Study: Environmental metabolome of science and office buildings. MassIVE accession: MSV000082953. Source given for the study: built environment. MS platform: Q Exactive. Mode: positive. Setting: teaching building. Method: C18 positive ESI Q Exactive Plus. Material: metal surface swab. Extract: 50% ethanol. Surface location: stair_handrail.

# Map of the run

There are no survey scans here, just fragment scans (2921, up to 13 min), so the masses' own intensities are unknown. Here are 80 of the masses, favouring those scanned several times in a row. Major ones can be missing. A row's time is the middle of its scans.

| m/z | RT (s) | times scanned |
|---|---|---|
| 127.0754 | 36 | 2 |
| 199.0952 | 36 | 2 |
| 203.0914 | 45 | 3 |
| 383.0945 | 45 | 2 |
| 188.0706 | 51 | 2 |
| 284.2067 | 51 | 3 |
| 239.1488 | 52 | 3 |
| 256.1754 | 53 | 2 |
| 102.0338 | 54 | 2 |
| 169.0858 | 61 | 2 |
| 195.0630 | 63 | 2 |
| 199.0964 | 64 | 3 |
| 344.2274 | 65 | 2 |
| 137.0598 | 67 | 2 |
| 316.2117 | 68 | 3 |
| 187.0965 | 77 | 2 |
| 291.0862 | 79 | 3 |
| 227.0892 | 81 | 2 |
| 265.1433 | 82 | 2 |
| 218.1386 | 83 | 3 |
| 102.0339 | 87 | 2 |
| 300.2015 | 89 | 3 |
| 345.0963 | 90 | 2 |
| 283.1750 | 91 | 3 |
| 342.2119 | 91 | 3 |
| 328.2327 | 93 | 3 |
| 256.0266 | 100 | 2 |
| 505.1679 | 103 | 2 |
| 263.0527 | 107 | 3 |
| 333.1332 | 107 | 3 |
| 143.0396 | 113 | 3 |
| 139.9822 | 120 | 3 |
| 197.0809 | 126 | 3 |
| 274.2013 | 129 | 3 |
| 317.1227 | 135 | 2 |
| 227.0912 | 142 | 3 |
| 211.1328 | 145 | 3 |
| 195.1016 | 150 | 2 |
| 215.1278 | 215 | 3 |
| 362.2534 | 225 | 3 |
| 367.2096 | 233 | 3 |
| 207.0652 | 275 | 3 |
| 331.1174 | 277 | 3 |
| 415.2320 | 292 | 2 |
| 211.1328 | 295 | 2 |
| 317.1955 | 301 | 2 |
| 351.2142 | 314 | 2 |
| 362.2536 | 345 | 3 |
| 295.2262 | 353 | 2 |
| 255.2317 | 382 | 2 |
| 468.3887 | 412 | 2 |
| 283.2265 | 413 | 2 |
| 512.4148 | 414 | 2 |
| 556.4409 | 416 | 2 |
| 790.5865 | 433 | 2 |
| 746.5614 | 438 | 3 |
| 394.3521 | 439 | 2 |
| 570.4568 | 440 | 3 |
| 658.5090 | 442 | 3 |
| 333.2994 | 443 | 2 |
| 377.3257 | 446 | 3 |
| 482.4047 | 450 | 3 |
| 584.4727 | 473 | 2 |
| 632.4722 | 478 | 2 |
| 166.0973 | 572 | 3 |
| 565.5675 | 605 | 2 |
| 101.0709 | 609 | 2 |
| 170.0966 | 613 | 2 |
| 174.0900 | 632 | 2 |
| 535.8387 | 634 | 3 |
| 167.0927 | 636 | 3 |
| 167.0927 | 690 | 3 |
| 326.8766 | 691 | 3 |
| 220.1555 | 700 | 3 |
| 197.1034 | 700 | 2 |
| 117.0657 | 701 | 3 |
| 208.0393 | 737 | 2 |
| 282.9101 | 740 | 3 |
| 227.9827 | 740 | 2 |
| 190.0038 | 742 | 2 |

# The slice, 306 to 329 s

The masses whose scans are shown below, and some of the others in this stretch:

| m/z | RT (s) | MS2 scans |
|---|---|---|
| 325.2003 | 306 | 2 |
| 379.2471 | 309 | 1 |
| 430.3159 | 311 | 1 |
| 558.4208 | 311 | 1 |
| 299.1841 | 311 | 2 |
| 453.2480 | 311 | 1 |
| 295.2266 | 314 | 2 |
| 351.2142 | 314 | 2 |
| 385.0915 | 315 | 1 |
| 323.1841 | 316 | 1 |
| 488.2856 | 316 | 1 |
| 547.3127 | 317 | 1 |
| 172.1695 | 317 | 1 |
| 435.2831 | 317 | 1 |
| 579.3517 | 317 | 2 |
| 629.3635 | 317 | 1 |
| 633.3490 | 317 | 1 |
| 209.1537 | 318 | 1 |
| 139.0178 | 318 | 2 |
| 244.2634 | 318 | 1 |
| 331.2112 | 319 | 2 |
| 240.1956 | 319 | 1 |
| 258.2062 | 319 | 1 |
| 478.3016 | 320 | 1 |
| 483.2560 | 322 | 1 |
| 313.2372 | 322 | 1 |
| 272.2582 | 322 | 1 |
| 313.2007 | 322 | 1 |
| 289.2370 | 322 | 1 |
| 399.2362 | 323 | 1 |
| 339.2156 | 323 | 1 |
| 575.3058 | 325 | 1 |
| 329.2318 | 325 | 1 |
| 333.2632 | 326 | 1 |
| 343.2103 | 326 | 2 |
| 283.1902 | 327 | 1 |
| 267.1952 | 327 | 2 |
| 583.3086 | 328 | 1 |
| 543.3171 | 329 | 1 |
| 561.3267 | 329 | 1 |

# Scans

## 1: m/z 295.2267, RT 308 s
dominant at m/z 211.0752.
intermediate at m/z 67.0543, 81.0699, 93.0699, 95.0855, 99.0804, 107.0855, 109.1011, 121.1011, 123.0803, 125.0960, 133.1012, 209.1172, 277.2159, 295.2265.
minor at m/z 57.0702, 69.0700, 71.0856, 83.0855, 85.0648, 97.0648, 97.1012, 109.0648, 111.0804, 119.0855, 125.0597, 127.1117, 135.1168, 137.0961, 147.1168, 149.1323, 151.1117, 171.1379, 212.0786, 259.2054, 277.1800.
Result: Likely formula C18H30O3 ([M+H]+, ion C18H31O3+). Confidence 0.94.
Annotated peaks: 57.0702: C4H9+; 67.0543: C5H7+; 69.0700: C5H9+; 71.0856: C5H11+; 81.0699: C6H9+; 83.0855: C6H11+; 85.0648: C5H9O+; 93.0699: C7H9+; 95.0855: C7H11+; 97.0648: C6H9O+; 97.1012: C7H13+; 99.0804: C6H11O+; 107.0855: C8H11+; 109.0648: C7H9O+; 109.1011: C8H13+; 111.0804: C7H11O+; 119.0855: C9H11+; 121.1011: C9H13+; 123.0803: C8H11O+; 125.0597: C7H9O2+; 125.0960: C8H13O+; 127.1117: C8H15O+; 133.1012: C10H13+; 135.1168: C10H15+; 137.0961: C9H13O+; 147.1168: C11H15+; 149.1323: C11H17+; 151.1117: C10H15O+; 171.1379: C10H19O2+; 209.1172: C12H17O3+ (C6H14 lost); 259.2054: C18H27O+ (2 H2O lost); 277.2159: C18H29O2+ (H2O lost); 295.2265: precursor

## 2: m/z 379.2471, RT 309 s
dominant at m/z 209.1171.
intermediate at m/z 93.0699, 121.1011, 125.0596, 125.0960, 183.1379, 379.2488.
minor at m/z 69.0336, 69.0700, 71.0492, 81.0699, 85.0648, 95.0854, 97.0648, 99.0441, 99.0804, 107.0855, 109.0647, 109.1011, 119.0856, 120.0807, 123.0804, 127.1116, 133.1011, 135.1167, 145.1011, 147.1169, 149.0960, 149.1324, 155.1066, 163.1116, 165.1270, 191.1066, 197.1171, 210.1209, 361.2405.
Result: Composition C22H35O5+; not identified further. Confidence 1.00.
Annotated peaks: 69.0336: C4H5O+; 69.0700: C5H9+; 71.0492: C4H7O+; 81.0699: C6H9+; 85.0648: C5H9O+; 93.0699: C7H9+; 95.0854: C7H11+; 97.0648: C6H9O+; 99.0441: C5H7O2+; 99.0804: C6H11O+; 107.0855: C8H11+; 109.0647: C7H9O+; 109.1011: C8H13+; 119.0856: C9H11+; 121.1011: C9H13+; 123.0804: C8H11O+; 125.0596: C7H9O2+; 125.0960: C8H13O+; 127.1116: C8H15O+; 133.1011: C10H13+; 135.1167: C10H15+; 145.1011: C11H13+; 147.1169: C11H15+; 149.0960: C10H13O+; 149.1324: C11H17+; 155.1066: C9H15O2+; 163.1116: C11H15O+; 165.1270: C11H17O+; 183.1379: C11H19O2+; 191.1066: C12H15O2+; 197.1171: C11H17O3+; 209.1171: C12H17O3+; 379.2488: precursor

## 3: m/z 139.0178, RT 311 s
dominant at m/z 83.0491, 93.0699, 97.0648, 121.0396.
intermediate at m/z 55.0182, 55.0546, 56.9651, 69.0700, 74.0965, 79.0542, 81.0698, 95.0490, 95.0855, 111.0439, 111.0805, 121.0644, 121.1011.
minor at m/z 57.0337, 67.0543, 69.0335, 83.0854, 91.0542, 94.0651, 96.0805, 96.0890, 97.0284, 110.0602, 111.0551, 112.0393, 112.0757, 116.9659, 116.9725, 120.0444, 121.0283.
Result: Low-mass fragments fit 57.0337 C3H5O+, 55.0546 C4H7+. No confident formula. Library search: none.

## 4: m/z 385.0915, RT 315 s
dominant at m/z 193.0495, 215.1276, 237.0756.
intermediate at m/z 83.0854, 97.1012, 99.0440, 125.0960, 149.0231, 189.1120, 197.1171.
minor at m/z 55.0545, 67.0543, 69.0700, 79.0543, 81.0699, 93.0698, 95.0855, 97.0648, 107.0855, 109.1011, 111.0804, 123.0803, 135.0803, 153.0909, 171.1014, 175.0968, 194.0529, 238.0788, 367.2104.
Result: Ion formula probably C20H17O8+.

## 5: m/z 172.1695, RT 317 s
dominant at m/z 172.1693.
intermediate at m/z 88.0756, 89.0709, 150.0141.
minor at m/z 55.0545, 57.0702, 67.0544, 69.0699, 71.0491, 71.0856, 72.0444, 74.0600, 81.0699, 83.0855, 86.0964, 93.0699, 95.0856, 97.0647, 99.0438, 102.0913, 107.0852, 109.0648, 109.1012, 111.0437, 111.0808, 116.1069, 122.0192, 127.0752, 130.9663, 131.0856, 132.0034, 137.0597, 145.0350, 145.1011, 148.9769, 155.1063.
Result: Composition C10H22NO+; not identified further.

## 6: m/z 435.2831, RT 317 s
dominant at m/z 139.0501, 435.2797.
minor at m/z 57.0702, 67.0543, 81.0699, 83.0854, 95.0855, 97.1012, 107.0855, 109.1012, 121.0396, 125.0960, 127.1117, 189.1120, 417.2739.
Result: Low-mass fragments fit 139.0501 C6H7N2O2+, 125.0960 C8H13O+, 109.1012 C8H13+, 107.0855 C8H11+, 97.1012 C7H13+, 81.0699 C6H9+, 67.0543 C5H7+, 57.0702 C4H9+. No confident formula. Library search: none.

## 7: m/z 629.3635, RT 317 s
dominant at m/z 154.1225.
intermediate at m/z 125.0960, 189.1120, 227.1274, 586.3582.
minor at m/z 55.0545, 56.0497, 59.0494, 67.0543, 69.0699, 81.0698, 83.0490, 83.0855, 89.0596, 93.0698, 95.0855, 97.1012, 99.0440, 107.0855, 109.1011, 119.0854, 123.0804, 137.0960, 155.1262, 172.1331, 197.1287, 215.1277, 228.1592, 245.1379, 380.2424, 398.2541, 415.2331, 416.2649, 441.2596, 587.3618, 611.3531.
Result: Likely formula C31H52N2O11 ([M+H]+, ion C31H53N2O11+). Confidence 0.80.
Annotated peaks: 55.0545: C4H7+; 56.0497: C3H6N+; 59.0494: C3H7O+; 67.0543: C5H7+; 69.0699: C5H9+; 81.0698: C6H9+; 83.0490: C5H7O+; 83.0855: C6H11+; 89.0596: C4H9O2+; 93.0698: C7H9+; 95.0855: C7H11+; 97.1012: C7H13+; 99.0440: C5H7O2+; 107.0855: C8H11+; 109.1011: C8H13+; 119.0854: C9H11+; 123.0804: C8H11O+; 125.0960: C8H13O+; 137.0960: C9H13O+; 154.1225: C9H16NO+; 172.1331: C9H18NO2+; 189.1120: C9H17O4+; 197.1287: C10H17N2O2+; 215.1277: C11H19O4+; 227.1274: C12H19O4+; 228.1592: C12H22NO3+; 245.1379: C12H21O5+; 380.2424: C21H34NO5+; 398.2541: C21H36NO6+; 415.2331: C21H35O8+; 416.2649: C21H38NO7+; 441.2596: C22H37N2O7+; 586.3582: C30H52NO10+ (HNCO lost); 611.3531: C31H51N2O10+ (H2O lost)

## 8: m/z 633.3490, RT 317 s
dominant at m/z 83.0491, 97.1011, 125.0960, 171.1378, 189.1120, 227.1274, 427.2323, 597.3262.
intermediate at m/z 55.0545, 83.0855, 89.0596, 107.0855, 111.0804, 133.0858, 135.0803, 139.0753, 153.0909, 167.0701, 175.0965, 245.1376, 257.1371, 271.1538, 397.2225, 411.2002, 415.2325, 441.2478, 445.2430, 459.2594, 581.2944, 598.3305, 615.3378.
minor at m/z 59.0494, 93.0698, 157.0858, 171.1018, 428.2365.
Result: Neutral losses: H2O to 615.3378. Ranked ion formulas (unconfirmed): C31H53O13+, score 0.73; C32H49N4O9+, score 0.22. If C31H53O13+: peaks explained: 615.3378 C31H51O12+, 597.3262 C31H49O11+, 581.2944 C30H45O11+, 459.2594 C23H39O9+, 445.2430 C22H37O9+, 441.2478 C23H37O8+, 427.2323 C22H35O8+, 415.2325 C21H35O8+, 411.2002 C21H31O8+, 397.2225 C21H33O7+, 271.1538 C14H23O5+, 245.1376 C12H21O5+, 227.1274 C12H19O4+, 189.1120 C9H17O4+, 175.0965 C8H15O4+, 171.1378 C10H19O2+, 171.1018 C9H15O3+, 167.0701 C9H11O3+, 157.0858 C8H13O3+, 153.0909 C9H13O2+, 139.0753 C8H11O2+, 135.0803 C9H11O+, 133.0858 C6H13O3+, 125.0960 C8H13O+, 111.0804 C7H11O+, 107.0855 C8H11+, 97.1011 C7H13+, 93.0698 C7H9+, 89.0596 C4H9O2+, 83.0855 C6H11+, 83.0491 C5H7O+, 59.0494 C3H7O+, 55.0545 C4H7+. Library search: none.

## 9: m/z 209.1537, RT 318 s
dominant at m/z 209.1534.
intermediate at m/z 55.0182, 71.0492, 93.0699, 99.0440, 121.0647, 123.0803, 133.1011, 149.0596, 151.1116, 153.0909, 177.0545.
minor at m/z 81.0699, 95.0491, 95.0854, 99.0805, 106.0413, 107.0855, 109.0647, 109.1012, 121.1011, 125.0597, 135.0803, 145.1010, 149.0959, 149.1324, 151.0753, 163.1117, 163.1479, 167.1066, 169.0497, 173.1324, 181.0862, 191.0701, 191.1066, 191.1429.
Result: Likely formula C13H20O2 ([M+H]+, ion C13H21O2+). Confidence 0.92.
Annotated peaks: 55.0182: C3H3O+; 71.0492: C4H7O+; 81.0699: C6H9+; 93.0699: C7H9+; 95.0491: C6H7O+; 95.0854: C7H11+; 99.0440: C5H7O2+; 99.0805: C6H11O+; 106.0413: C7H6O+•; 107.0855: C8H11+; 109.0647: C7H9O+; 109.1012: C8H13+; 121.0647: C8H9O+ (C5H12O lost); 121.1011: C9H13+ (C4H8O2 lost); 123.0803: C8H11O+ (C5H10O lost); 125.0597: C7H9O2+ (C6H12 lost); 133.1011: C10H13+ (C3H8O2 lost); 135.0803: C9H11O+ (C4H10O lost); 145.1010: C11H13+; 149.0959: C10H13O+ (C3H8O lost); 149.1324: C11H17+ (C2H4O2 lost); 151.0753: C9H11O2+ (C4H10 lost); 151.1116: C10H15O+ (C3H6O lost); 153.0909: C9H13O2+ (C4H8 lost); 163.1117: C11H15O+ (C2H6O lost); 163.1479: C12H19+ (CH2O2 lost); 167.1066: C10H15O2+ (C3H6 lost); 173.1324: C13H17+ (2 H2O lost); 191.1429: C13H19O+ (H2O lost); 209.1534: precursor

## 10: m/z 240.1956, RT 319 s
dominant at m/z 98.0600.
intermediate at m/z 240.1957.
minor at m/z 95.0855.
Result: Composition C14H26NO2+; not identified further. Confidence 0.99.
Annotated peaks: 95.0855: C7H11+; 98.0600: C5H8NO+; 240.1957: precursor

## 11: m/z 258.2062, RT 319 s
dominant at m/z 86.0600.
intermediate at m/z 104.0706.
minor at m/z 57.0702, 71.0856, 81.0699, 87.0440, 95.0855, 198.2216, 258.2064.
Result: Likely formula C14H27NO3 ([M+H]+, ion C14H28NO3+). Confidence 0.94.
Annotated peaks: 57.0702: C4H9+; 71.0856: C5H11+; 81.0699: C6H9+; 86.0600: C4H8NO+; 87.0440: C4H7O2+; 95.0855: C7H11+; 104.0706: C4H10NO2+; 258.2064: precursor
Structure candidates for C14H27NO3 [M+H]+, most likely first: GABA-C10:0, CCCCCCCCCC(=O)NCCCC(=O)O 0.20; not listed 0.80

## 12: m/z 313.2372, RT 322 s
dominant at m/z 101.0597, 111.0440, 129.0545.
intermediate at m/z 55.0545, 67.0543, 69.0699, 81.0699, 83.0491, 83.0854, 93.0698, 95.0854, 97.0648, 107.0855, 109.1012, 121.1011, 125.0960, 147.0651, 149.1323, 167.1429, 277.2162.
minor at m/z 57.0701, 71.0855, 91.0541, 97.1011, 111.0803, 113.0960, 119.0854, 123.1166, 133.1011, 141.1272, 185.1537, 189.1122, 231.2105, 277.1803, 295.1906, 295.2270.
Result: Likely formula C18H32O4 ([M+H]+, ion C18H33O4+). Confidence 0.84.
Annotated peaks: 55.0545: C4H7+; 57.0701: C4H9+; 67.0543: C5H7+; 69.0699: C5H9+; 71.0855: C5H11+; 81.0699: C6H9+; 83.0491: C5H7O+; 83.0854: C6H11+; 91.0541: C7H7+; 93.0698: C7H9+; 95.0854: C7H11+; 97.0648: C6H9O+; 97.1011: C7H13+; 101.0597: C5H9O2+; 107.0855: C8H11+; 109.1012: C8H13+; 111.0440: C6H7O2+; 111.0803: C7H11O+; 113.0960: C7H13O+; 119.0854: C9H11+; 121.1011: C9H13+; 123.1166: C9H15+; 125.0960: C8H13O+; 129.0545: C6H9O3+; 133.1011: C10H13+; 141.1272: C9H17O+; 147.0651: C6H11O4+; 149.1323: C11H17+; 167.1429: C11H19O+; 185.1537: C11H21O2+; 189.1122: C9H17O4+; 231.2105: C17H27+; 277.2162: C18H29O2+ (2 H2O lost); 295.2270: C18H31O3+ (H2O lost)

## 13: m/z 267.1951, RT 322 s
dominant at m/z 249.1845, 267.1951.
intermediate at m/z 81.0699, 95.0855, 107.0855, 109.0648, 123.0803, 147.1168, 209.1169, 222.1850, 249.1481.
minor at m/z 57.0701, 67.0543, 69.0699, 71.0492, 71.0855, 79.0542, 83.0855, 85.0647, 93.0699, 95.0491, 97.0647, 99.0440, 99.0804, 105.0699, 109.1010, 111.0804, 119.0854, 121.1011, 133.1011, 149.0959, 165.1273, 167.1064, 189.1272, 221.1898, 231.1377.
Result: Likely formula C16H26O3 ([M+H]+, ion C16H27O3+). Confidence 0.83.
Annotated peaks: 57.0701: C4H9+; 67.0543: C5H7+; 69.0699: C5H9+; 71.0492: C4H7O+; 71.0855: C5H11+; 79.0542: C6H7+; 81.0699: C6H9+; 83.0855: C6H11+; 85.0647: C5H9O+; 93.0699: C7H9+; 95.0491: C6H7O+; 95.0855: C7H11+; 97.0647: C6H9O+; 99.0440: C5H7O2+; 99.0804: C6H11O+; 105.0699: C8H9+; 107.0855: C8H11+; 109.0648: C7H9O+; 109.1010: C8H13+; 111.0804: C7H11O+; 119.0854: C9H11+; 121.1011: C9H13+; 123.0803: C8H11O+; 133.1011: C10H13+; 147.1168: C11H15+; 149.0959: C10H13O+; 165.1273: C11H17O+; 167.1064: C10H15O2+; 189.1272: C13H17O+; 209.1169: C12H17O3+ (C4H10 lost); 221.1898: C15H25O+ (CH2O2 lost); 249.1845: C16H25O2+ (H2O lost); 267.1951: precursor

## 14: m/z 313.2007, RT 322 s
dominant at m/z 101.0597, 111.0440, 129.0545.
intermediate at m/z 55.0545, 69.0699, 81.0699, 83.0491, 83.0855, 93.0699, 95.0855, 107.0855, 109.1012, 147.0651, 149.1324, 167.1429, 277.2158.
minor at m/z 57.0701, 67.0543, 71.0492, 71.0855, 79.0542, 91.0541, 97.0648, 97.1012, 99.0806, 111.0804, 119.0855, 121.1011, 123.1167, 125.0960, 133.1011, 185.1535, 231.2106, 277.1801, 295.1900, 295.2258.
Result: Composition C17H29O5+; not identified further. Confidence 0.99.
Annotated peaks: 55.0545: C4H7+; 57.0701: C4H9+; 67.0543: C5H7+; 69.0699: C5H9+; 71.0492: C4H7O+; 71.0855: C5H11+; 79.0542: C6H7+; 81.0699: C6H9+; 83.0491: C5H7O+; 83.0855: C6H11+; 91.0541: C7H7+; 93.0699: C7H9+; 95.0855: C7H11+; 97.0648: C6H9O+; 97.1012: C7H13+; 99.0806: C6H11O+; 101.0597: C5H9O2+; 107.0855: C8H11+; 109.1012: C8H13+; 111.0440: C6H7O2+; 111.0804: C7H11O+; 119.0855: C9H11+; 121.1011: C9H13+; 123.1167: C9H15+; 125.0960: C8H13O+; 129.0545: C6H9O3+; 133.1011: C10H13+; 147.0651: C6H11O4+; 149.1324: C11H17+; 167.1429: C11H19O+; 185.1535: C11H21O2+; 277.1801: C17H25O3+ (2 H2O lost); 295.1900: C17H27O4+ (H2O lost)

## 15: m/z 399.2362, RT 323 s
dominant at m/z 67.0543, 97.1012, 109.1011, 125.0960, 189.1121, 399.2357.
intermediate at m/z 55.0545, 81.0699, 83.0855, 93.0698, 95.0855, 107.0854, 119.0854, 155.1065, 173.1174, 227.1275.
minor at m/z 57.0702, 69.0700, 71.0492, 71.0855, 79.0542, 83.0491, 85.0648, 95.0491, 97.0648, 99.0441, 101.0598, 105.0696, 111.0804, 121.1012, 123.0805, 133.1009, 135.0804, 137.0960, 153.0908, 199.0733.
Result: Likely formula C21H34O7 ([M+H]+, ion C21H35O7+). This scan alone may not settle the call. Confidence 0.76.
Annotated peaks: 55.0545: C4H7+; 57.0702: C4H9+; 67.0543: C5H7+; 69.0700: C5H9+; 71.0492: C4H7O+; 71.0855: C5H11+; 79.0542: C6H7+; 81.0699: C6H9+; 83.0491: C5H7O+; 83.0855: C6H11+; 85.0648: C5H9O+; 93.0698: C7H9+; 95.0491: C6H7O+; 95.0855: C7H11+; 97.0648: C6H9O+; 97.1012: C7H13+; 99.0441: C5H7O2+; 101.0598: C5H9O2+; 105.0696: C8H9+; 107.0854: C8H11+; 109.1011: C8H13+; 111.0804: C7H11O+; 119.0854: C9H11+; 121.1012: C9H13+; 123.0805: C8H11O+; 125.0960: C8H13O+; 133.1009: C10H13+; 135.0804: C9H11O+; 137.0960: C9H13O+; 153.0908: C9H13O2+; 155.1065: C9H15O2+; 173.1174: C9H17O3+; 189.1121: C9H17O4+; 227.1275: C12H19O4+; 399.2357: precursor

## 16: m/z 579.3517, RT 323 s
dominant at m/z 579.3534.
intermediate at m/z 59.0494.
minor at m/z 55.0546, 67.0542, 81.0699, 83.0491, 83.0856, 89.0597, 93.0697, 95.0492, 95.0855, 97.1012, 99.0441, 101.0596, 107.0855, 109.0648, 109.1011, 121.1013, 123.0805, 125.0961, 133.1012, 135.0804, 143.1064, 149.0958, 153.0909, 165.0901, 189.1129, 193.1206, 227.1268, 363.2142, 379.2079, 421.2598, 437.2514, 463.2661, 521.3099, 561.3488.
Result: Low-mass fragments fit 149.0958 C10H13O+, 143.1064 C8H15O2+, 135.0804 C9H11O+, 133.1012 C10H13+, 125.0961 C8H13O+, 123.0805 C8H11O+, 121.1013 C9H13+, 109.1011 C8H13+, 109.0648 C7H9O+, 107.0855 C8H11+, 101.0596 C5H9O2+, 99.0441 C5H7O2+, 97.1012 C7H13+, 95.0855 C7H11+, 95.0492 C6H7O+, 93.0697 C7H9+, 89.0597 C4H9O2+, 83.0856 C6H11+, 83.0491 C5H7O+, 81.0699 C6H9+, 67.0542 C5H7+, 59.0494 C3H7O+, 55.0546 C4H7+. No confident formula. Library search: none.

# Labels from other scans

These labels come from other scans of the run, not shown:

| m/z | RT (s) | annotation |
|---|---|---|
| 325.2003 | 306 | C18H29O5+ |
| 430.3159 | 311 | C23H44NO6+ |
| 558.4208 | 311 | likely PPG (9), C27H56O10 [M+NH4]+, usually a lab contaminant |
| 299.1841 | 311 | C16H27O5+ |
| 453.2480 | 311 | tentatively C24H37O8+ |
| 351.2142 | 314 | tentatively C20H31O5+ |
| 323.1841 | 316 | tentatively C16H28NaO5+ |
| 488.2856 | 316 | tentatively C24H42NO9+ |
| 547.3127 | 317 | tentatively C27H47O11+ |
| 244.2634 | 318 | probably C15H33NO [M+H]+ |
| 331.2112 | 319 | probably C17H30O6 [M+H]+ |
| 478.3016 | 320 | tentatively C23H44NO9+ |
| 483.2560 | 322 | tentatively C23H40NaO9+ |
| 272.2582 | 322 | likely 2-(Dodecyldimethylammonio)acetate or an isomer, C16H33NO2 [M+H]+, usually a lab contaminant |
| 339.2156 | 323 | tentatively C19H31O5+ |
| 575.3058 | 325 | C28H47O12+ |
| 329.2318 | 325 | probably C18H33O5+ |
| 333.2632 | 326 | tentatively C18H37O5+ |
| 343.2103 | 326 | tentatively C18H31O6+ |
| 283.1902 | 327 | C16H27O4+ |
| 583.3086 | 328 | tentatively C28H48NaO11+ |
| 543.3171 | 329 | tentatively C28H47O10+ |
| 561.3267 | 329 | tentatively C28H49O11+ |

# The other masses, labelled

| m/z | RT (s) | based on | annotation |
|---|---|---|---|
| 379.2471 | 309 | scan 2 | C22H35O5+ |
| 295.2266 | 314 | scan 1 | probably C18H30O3 [M+H]+ |
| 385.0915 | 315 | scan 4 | tentatively C20H17O8+ |
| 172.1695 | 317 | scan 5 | probably C10H22NO+ |
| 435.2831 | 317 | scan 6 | unknown |
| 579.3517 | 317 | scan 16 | unknown |
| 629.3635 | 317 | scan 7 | probably C31H52N2O11 [M+H]+ |
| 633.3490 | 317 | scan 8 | unknown |
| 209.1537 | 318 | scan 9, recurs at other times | probably C13H20O2 [M+H]+ (perhaps background, or a peak's tail) |
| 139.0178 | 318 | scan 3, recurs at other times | unknown (perhaps background, or a peak's tail) |
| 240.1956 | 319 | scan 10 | C14H26NO2+ |
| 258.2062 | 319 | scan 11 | probably C14H27NO3 [M+H]+ |
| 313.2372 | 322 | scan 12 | probably C18H32O4 [M+H]+ |
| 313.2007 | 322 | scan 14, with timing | probably [M+H-H2O]+ of the molecule that gives 331.2112 (C17H30O6) |
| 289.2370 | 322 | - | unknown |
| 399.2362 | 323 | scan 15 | probably C21H34O7 [M+H]+ |
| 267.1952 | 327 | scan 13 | probably C16H26O3 [M+H]+ |

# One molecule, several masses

- At 319 s, 2 masses probably come from one molecule, C17H30O6: 331.2112 [M+H]+ and 313.2007 [M+H-H2O]+.